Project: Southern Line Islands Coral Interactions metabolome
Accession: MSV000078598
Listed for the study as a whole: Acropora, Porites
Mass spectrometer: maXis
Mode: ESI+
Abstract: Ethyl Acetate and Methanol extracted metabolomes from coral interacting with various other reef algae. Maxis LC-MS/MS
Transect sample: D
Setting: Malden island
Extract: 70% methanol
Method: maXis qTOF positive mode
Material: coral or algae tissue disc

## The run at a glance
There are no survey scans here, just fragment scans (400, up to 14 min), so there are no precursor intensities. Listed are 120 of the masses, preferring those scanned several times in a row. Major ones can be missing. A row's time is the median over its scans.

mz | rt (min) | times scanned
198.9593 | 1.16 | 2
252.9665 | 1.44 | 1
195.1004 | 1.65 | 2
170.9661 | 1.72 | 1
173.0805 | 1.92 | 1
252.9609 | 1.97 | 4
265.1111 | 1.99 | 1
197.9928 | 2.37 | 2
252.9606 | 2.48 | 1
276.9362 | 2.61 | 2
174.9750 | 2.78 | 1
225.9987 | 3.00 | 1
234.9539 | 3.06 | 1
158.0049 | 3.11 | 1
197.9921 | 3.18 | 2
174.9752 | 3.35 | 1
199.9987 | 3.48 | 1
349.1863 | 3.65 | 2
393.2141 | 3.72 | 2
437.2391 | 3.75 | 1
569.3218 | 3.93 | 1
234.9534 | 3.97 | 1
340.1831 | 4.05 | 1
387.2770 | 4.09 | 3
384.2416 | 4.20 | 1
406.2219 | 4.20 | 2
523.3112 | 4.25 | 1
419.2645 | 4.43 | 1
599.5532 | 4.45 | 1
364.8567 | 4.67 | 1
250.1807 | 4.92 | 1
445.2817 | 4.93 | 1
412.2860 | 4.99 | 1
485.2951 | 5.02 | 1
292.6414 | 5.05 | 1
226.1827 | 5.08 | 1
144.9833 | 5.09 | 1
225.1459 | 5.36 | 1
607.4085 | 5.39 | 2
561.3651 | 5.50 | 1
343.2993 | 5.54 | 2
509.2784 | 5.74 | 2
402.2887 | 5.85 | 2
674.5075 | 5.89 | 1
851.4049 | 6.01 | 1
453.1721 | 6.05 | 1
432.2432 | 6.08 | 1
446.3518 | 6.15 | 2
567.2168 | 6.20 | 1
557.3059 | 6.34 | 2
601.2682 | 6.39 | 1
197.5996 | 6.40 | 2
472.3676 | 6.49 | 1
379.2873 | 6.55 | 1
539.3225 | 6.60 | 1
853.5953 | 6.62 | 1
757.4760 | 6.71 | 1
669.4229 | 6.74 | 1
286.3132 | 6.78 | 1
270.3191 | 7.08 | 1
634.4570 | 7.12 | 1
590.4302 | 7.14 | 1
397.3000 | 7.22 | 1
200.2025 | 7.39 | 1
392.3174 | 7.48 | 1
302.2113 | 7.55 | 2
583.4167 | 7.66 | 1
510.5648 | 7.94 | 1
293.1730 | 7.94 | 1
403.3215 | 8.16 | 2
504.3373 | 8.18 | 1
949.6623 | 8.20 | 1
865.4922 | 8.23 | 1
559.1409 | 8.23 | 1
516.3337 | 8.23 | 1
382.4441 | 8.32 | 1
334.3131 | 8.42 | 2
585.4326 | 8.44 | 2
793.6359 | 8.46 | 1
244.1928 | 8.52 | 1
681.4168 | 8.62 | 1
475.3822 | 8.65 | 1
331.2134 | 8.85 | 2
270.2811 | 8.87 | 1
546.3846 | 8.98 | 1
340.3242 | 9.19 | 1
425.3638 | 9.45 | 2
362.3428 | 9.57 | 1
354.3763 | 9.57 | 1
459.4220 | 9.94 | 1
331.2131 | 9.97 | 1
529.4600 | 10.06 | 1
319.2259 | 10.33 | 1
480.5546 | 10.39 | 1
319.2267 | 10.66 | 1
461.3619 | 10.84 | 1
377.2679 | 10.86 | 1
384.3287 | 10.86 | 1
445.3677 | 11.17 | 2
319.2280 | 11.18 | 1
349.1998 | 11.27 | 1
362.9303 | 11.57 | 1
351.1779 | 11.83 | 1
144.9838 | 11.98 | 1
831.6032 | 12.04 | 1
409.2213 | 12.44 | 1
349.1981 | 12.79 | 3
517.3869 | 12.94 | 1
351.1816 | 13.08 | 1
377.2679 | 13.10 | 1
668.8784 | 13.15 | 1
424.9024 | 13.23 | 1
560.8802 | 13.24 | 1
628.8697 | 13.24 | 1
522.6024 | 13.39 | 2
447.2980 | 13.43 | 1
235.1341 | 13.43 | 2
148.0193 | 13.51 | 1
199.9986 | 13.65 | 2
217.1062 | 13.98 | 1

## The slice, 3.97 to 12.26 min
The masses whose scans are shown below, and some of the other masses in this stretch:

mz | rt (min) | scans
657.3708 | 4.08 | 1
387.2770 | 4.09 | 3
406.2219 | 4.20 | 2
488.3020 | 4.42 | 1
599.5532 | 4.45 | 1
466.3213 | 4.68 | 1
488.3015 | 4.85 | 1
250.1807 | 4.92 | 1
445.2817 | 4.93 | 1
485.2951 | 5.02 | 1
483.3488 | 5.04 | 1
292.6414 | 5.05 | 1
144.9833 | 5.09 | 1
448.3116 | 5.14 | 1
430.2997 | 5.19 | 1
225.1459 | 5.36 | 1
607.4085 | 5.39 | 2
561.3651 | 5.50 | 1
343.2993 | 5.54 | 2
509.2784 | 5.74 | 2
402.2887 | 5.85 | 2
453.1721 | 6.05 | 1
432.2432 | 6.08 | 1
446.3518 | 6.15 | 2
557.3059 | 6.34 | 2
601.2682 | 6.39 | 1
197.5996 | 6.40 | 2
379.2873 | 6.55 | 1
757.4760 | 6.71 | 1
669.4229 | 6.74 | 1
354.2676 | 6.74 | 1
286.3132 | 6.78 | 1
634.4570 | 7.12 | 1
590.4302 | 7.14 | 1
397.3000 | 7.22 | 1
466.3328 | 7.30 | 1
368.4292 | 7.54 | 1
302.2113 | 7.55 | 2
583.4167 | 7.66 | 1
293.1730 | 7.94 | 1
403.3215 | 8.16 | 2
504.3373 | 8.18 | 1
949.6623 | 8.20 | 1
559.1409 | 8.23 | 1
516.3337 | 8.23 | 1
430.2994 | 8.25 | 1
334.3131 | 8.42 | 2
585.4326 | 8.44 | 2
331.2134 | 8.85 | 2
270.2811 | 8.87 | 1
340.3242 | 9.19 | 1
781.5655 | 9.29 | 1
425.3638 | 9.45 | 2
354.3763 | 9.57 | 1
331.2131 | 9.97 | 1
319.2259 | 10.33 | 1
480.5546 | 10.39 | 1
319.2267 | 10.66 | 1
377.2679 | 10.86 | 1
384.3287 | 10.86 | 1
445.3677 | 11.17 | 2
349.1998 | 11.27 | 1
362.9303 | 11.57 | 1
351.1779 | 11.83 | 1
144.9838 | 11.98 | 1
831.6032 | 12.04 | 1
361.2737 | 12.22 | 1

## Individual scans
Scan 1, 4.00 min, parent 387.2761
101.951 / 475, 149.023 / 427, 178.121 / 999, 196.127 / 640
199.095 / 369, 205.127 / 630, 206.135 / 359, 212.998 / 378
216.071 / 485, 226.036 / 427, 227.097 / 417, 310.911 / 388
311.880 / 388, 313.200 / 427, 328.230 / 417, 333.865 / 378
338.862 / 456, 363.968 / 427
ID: Ion formula C20H36N4NaO2+; adduct and structure open. A better scan would help confirm this. Much of the strong signal is not assigned to this ion.

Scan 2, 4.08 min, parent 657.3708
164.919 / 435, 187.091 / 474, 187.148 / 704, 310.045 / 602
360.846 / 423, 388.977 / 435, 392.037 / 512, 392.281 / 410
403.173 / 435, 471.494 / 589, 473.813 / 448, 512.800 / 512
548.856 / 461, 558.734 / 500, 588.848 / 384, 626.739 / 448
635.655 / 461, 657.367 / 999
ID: Best ion formula, uncertain: C28H58NaO15+. This ion alone may not settle the call. Much of the strong signal is not assigned to this ion.

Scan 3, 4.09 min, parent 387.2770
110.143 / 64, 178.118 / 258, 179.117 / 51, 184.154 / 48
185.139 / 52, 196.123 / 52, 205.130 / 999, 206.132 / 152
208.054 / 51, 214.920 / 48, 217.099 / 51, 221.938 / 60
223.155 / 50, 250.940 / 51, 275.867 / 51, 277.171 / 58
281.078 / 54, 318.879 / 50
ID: Ion formula C20H36N4NaO2+; adduct and structure open. A better scan would help confirm this. Confidence 0.92.
Peaks:
  205.130 C10H18N2NaO+

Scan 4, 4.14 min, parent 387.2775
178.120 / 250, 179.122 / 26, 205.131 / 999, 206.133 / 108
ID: Best ion formula, uncertain: C20H36N4NaO2+. A better scan would help confirm this. Confidence 0.86.
Peaks:
  178.120 C9H17NNaO+
  205.131 C10H18N2NaO+

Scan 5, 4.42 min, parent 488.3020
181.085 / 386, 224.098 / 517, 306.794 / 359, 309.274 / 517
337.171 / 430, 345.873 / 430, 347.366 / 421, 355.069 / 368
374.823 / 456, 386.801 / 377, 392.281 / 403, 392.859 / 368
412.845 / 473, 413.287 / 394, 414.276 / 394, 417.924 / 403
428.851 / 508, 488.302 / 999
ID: Ion formula C26H43NNaO6+; adduct and structure open. This ion alone may not settle the call. Much of the strong signal is not assigned to this ion.

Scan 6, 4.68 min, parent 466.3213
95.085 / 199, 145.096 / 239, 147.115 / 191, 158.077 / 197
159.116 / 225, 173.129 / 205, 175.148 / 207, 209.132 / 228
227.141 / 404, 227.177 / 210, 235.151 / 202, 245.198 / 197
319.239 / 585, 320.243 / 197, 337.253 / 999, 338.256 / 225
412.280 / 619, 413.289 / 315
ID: Likely glycocholic acid, CC(CCC(=O)NCC(=O)O)C1CCC2C3C(O)CC4CC(O)CCC4(C)C3CC(O)C12C or a close isomer (C26H43NO6, [M+H]+). Confidence 0.89. Class: Steroids and steroid derivatives.
Peaks:
  95.085 C7H11+
  147.115 C11H15+
  159.116 C12H15+
  175.148 C13H19+
  209.132 C16H17+
  227.141 C16H19O+
  227.177 C17H23+
  235.151 C11H23O5+
  319.239 C24H31+
  337.253 C24H33O+
  413.289 C23H41O6+
Chance of each structure for C26H43NO6 [M+H]+:
  glycocholic acid, CC(CCC(=O)NCC(=O)O)C1CCC2C3C(O)CC4CC(O)CCC4(C)C3CC(O)C12C 0.07
  CC(CCC(=O)NCC(=O)O)C1CCC2C3CC(O)C4(O)CC(O)CCC4(C)C3CCC12C 0.04
  CC(CCC(=O)NCC(=O)O)C1CCC2C3(O)CCC4CC(O)CCC4(C)C3CC(O)C12C 0.04
  glycohyocholic acid, CC(CCC(=O)NCC(=O)O)C1CCC2C3C(O)C(O)C4CC(O)CCC4(C)C3CCC12C 0.03
  other 0.82

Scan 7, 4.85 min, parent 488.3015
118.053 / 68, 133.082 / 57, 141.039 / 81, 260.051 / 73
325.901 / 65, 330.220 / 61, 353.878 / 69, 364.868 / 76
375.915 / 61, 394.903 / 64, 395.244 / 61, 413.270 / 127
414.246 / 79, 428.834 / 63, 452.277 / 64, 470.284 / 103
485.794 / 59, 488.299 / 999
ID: Best ion formula, uncertain: C26H43NNaO6+. This ion alone may not settle the call.

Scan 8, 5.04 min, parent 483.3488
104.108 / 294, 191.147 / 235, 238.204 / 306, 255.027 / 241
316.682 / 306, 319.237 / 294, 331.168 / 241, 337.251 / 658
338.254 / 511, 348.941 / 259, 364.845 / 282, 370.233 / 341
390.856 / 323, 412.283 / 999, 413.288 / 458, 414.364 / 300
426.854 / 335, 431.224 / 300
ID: Likely glycocholic acid, CC(CCC(=O)NCC(=O)O)C1CCC2C3C(O)CC4CC(O)CCC4(C)C3CC(O)C12C or a close isomer (C26H43NO6, [M+NH4]+). A better scan would help confirm this. Confidence 0.80.
Peaks:
  104.108 C5H14NO+
  319.237 C19H31N2O2+
  338.254 C16H36NO6+
  412.283 C26H38NO3+
Chance of each structure for C26H43NO6 [M+NH4]+:
  glycocholic acid, CC(CCC(=O)NCC(=O)O)C1CCC2C3C(O)CC4CC(O)CCC4(C)C3CC(O)C12C 0.15
  CC(CCC(=O)NCC(=O)O)C1CCC2C3CC(O)C4CC(O)CCC4(C)C3CC(O)C12C 0.08
  CC(CCC(=O)NCC(=O)O)C1CCC2C3(O)CCC4CC(O)CCC4(C)C3CC(O)C12C 0.07
  glycohyocholic acid, CC(CCC(=O)NCC(=O)O)C1CCC2C3C(O)C(O)C4CC(O)CCC4(C)C3CCC12C 0.05
  CC(CCC(=O)C(N)C(=O)O)C1CCC2C3C(O)CC4CC(O)CCC4(C)C3CC(O)C12C 0.03
  other 0.62

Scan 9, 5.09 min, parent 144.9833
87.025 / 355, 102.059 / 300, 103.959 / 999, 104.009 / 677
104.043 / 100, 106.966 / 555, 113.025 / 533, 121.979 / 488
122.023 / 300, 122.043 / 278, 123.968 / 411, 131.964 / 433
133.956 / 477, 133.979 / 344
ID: Best ion formula, uncertain: C5H2N2NaS+. Much of the strong signal is not assigned to this ion.

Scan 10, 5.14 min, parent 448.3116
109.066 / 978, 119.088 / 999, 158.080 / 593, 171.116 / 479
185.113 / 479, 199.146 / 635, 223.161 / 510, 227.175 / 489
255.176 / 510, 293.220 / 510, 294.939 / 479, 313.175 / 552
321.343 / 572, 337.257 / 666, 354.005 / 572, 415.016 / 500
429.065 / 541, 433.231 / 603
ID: Best ion formula, uncertain: C26H42NO5+. A better scan would help confirm this. Much of the strong signal is not assigned to this ion.

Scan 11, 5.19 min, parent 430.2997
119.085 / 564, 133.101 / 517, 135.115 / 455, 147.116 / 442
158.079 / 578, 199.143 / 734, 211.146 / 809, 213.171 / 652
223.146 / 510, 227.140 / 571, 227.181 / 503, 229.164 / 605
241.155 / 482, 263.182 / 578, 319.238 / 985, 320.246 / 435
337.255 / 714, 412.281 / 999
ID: Best ion formula, uncertain: C26H40NO4+. This ion alone may not settle the call. Confidence 0.72.
Peaks:
  119.085 C9H11+
  133.101 C10H13+
  135.115 C10H15+
  147.116 C11H15+
  211.146 C16H19+
  223.146 C17H19+
  227.181 C17H23+
  337.255 C24H33O+
  412.281 C26H38NO3+

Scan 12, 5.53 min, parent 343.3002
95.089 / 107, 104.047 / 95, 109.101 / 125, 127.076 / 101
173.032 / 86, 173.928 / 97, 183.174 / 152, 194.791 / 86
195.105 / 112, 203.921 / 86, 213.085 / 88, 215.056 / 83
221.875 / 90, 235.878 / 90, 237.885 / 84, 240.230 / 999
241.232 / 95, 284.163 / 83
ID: Best ion formula, uncertain: C19H39N2O3+. A better scan would help confirm this. Confidence 0.85.
Peaks:
  109.101 C8H13+
  127.076 C7H11O2+
  183.174 C12H23O+
  240.230 C15H30NO+

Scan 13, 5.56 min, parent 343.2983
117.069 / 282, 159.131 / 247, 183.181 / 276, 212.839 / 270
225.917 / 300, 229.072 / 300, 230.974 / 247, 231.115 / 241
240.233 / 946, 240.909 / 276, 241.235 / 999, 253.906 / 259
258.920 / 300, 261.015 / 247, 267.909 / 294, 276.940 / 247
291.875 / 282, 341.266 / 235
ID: Best ion formula, uncertain: C19H39N2O3+. A better scan would help confirm this. Much of the strong signal is not assigned to this ion.

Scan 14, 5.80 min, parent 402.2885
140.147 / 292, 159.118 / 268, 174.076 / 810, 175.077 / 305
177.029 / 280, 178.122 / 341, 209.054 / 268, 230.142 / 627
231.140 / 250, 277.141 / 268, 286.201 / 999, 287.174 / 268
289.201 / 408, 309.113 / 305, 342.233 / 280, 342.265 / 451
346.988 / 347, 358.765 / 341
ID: Best ion formula, uncertain: C21H40NO6+. A better scan would help confirm this. Much of the strong signal is not assigned to this ion.

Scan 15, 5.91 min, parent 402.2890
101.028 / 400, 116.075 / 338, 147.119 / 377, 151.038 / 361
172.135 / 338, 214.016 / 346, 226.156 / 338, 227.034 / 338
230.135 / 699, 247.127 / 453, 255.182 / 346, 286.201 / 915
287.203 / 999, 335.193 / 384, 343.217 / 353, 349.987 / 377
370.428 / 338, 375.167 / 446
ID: Best ion formula, uncertain: C21H40NO6+. A better scan would help confirm this. Much of the strong signal is not assigned to this ion.

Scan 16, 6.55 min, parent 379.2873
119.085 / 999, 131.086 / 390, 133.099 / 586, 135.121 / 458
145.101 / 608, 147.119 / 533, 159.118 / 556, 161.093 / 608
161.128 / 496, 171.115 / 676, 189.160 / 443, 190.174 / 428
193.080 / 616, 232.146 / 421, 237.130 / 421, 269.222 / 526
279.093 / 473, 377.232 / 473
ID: Best ion formula, uncertain: C23H39O4+. Much of the strong signal is not assigned to this ion.

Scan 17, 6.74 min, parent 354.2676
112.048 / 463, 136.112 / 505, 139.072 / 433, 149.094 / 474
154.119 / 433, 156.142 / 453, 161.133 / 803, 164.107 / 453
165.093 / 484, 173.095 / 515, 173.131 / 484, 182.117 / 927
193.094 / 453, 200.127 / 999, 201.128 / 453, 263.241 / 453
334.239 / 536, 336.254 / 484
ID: Best ion formula, uncertain: C20H36NO4+. A better scan would help confirm this. Much of the strong signal is not assigned to this ion.

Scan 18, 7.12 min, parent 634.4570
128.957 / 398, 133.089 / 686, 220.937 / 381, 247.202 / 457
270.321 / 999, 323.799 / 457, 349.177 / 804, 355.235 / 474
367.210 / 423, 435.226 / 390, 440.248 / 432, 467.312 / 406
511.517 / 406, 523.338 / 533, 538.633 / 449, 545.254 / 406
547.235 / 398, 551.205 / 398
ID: Best ion formula, uncertain: C33H64NO10+.

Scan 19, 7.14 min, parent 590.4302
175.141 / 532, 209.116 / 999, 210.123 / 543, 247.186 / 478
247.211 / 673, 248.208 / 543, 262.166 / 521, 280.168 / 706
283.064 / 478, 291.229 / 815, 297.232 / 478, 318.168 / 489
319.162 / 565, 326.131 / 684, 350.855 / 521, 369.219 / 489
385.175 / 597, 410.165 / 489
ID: Best ion formula, uncertain: C31H60NO9+. A better scan would help confirm this.

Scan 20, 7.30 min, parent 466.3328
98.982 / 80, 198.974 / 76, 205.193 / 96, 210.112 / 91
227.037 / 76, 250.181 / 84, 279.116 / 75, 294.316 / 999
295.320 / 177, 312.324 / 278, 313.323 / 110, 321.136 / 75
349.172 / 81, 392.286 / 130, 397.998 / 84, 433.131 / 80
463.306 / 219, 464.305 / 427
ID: Best ion formula, uncertain: C23H49NO6P+. Confidence 0.59. Class: Glycerophospholipids.
Peaks:
  205.193 C15H25+
  210.112 C11H16NO3+
  250.181 C15H24NO2+
  294.316 C20H40N+
  312.324 C20H42NO+

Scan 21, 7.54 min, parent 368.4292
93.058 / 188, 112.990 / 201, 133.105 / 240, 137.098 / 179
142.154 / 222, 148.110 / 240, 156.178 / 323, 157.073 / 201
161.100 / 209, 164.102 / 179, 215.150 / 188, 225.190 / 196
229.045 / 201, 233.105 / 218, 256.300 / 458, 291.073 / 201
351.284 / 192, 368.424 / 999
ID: Best ion formula, uncertain: C25H54N+. A better scan would help confirm this. Much of the strong signal is not assigned to this ion.

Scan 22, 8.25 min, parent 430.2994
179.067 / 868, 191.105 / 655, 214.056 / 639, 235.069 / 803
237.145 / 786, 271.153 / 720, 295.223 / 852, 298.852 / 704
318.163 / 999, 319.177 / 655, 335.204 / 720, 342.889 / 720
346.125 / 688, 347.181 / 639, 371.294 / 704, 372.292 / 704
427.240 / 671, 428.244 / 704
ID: Best ion formula, uncertain: C24H41NNaO4+. This ion alone may not settle the call.

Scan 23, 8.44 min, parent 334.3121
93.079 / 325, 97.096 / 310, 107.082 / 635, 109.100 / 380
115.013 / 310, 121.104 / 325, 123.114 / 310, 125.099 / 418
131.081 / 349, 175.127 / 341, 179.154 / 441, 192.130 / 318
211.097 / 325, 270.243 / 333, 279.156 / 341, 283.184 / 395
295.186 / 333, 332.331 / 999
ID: Best ion formula, uncertain: C22H40NO+. The call may need more than this one scan. Much of the strong signal is not assigned to this ion.

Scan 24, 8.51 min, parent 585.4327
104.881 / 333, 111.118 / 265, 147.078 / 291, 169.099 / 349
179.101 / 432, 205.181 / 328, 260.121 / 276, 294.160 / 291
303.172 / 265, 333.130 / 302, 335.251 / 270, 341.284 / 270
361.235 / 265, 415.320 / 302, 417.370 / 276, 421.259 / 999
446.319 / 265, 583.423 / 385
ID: Best ion formula, uncertain: C40H57O3+. Much of the strong signal is not assigned to this ion.

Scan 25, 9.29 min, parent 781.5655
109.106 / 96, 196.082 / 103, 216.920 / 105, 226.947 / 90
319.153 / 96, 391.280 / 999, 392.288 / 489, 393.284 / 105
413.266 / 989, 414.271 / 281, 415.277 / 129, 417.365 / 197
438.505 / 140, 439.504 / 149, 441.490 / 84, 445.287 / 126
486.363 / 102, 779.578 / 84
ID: Best ion formula, uncertain: C48H77O8+. This ion alone may not settle the call. Confidence 0.64.
Peaks:
  319.153 C18H23O5+
  391.280 C24H39O4+
  413.266 C26H37O4+

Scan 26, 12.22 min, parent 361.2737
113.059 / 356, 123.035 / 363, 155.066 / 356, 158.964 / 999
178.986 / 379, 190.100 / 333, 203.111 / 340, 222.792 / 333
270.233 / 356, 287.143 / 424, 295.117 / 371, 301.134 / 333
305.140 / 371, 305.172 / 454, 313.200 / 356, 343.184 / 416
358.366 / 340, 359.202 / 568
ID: Best ion formula, uncertain: C23H37O3+. Much of the strong signal is not assigned to this ion.

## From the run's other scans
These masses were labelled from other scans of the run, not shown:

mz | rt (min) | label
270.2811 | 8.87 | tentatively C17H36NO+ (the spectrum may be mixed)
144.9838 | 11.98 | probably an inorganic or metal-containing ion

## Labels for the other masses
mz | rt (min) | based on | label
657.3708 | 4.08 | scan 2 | tentatively C28H58NaO15+ (the spectrum may be mixed)
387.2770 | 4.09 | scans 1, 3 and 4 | probably C20H36N4NaO2+ (the spectrum may be mixed)
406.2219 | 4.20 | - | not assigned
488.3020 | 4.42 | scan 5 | probably C26H43NNaO6+ (the spectrum may be mixed)
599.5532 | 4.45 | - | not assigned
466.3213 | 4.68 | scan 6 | likely glycocholic acid or an isomer, C26H43NO6 [M+H]+
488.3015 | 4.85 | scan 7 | tentatively C26H43NNaO6+
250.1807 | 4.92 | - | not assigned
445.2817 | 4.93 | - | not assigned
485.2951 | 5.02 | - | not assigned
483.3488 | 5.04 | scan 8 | likely glycocholic acid or an isomer, C26H43NO6 [M+NH4]+
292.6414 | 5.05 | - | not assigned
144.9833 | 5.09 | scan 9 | tentatively C5H2N2NaS+ (the spectrum may be mixed)
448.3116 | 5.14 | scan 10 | tentatively C26H42NO5+ (the spectrum may be mixed)
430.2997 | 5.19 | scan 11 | tentatively C26H40NO4+
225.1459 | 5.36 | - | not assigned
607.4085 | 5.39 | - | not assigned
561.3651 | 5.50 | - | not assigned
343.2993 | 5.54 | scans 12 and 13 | tentatively C19H39N2O3+
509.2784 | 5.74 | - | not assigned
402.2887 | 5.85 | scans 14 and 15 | tentatively C21H40NO6+ (the spectrum may be mixed)
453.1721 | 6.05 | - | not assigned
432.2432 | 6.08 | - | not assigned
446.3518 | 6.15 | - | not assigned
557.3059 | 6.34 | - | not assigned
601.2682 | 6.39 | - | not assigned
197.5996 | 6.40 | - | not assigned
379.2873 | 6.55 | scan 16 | tentatively C23H39O4+ (the spectrum may be mixed)
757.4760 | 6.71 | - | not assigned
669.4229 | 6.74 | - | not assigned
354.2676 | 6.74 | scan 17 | tentatively C20H36NO4+ (the spectrum may be mixed)
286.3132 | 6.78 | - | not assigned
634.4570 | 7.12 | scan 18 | tentatively C33H64NO10+
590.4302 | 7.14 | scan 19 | tentatively C31H60NO9+
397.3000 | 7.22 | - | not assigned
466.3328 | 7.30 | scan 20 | tentatively C23H49NO6P+
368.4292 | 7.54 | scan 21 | tentatively C25H54N+ (the spectrum may be mixed)
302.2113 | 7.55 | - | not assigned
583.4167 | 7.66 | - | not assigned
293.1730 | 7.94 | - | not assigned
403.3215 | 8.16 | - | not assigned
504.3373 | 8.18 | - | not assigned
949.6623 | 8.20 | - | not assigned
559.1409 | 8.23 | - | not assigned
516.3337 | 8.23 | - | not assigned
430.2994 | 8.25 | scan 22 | tentatively C24H41NNaO4+
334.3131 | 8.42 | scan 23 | tentatively C22H40NO+ (the spectrum may be mixed)
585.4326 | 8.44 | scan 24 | tentatively C40H57O3+ (the spectrum may be mixed)
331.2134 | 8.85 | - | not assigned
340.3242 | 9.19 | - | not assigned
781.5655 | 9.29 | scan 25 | tentatively C48H77O8+
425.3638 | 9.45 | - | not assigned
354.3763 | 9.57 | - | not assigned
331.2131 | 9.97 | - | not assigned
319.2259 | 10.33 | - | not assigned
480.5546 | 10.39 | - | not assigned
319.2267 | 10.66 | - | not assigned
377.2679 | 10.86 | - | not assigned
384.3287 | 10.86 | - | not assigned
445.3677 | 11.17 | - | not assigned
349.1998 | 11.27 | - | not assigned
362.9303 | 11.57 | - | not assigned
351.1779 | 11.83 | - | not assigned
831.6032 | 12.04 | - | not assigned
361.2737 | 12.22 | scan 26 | tentatively C23H37O3+ (the spectrum may be mixed)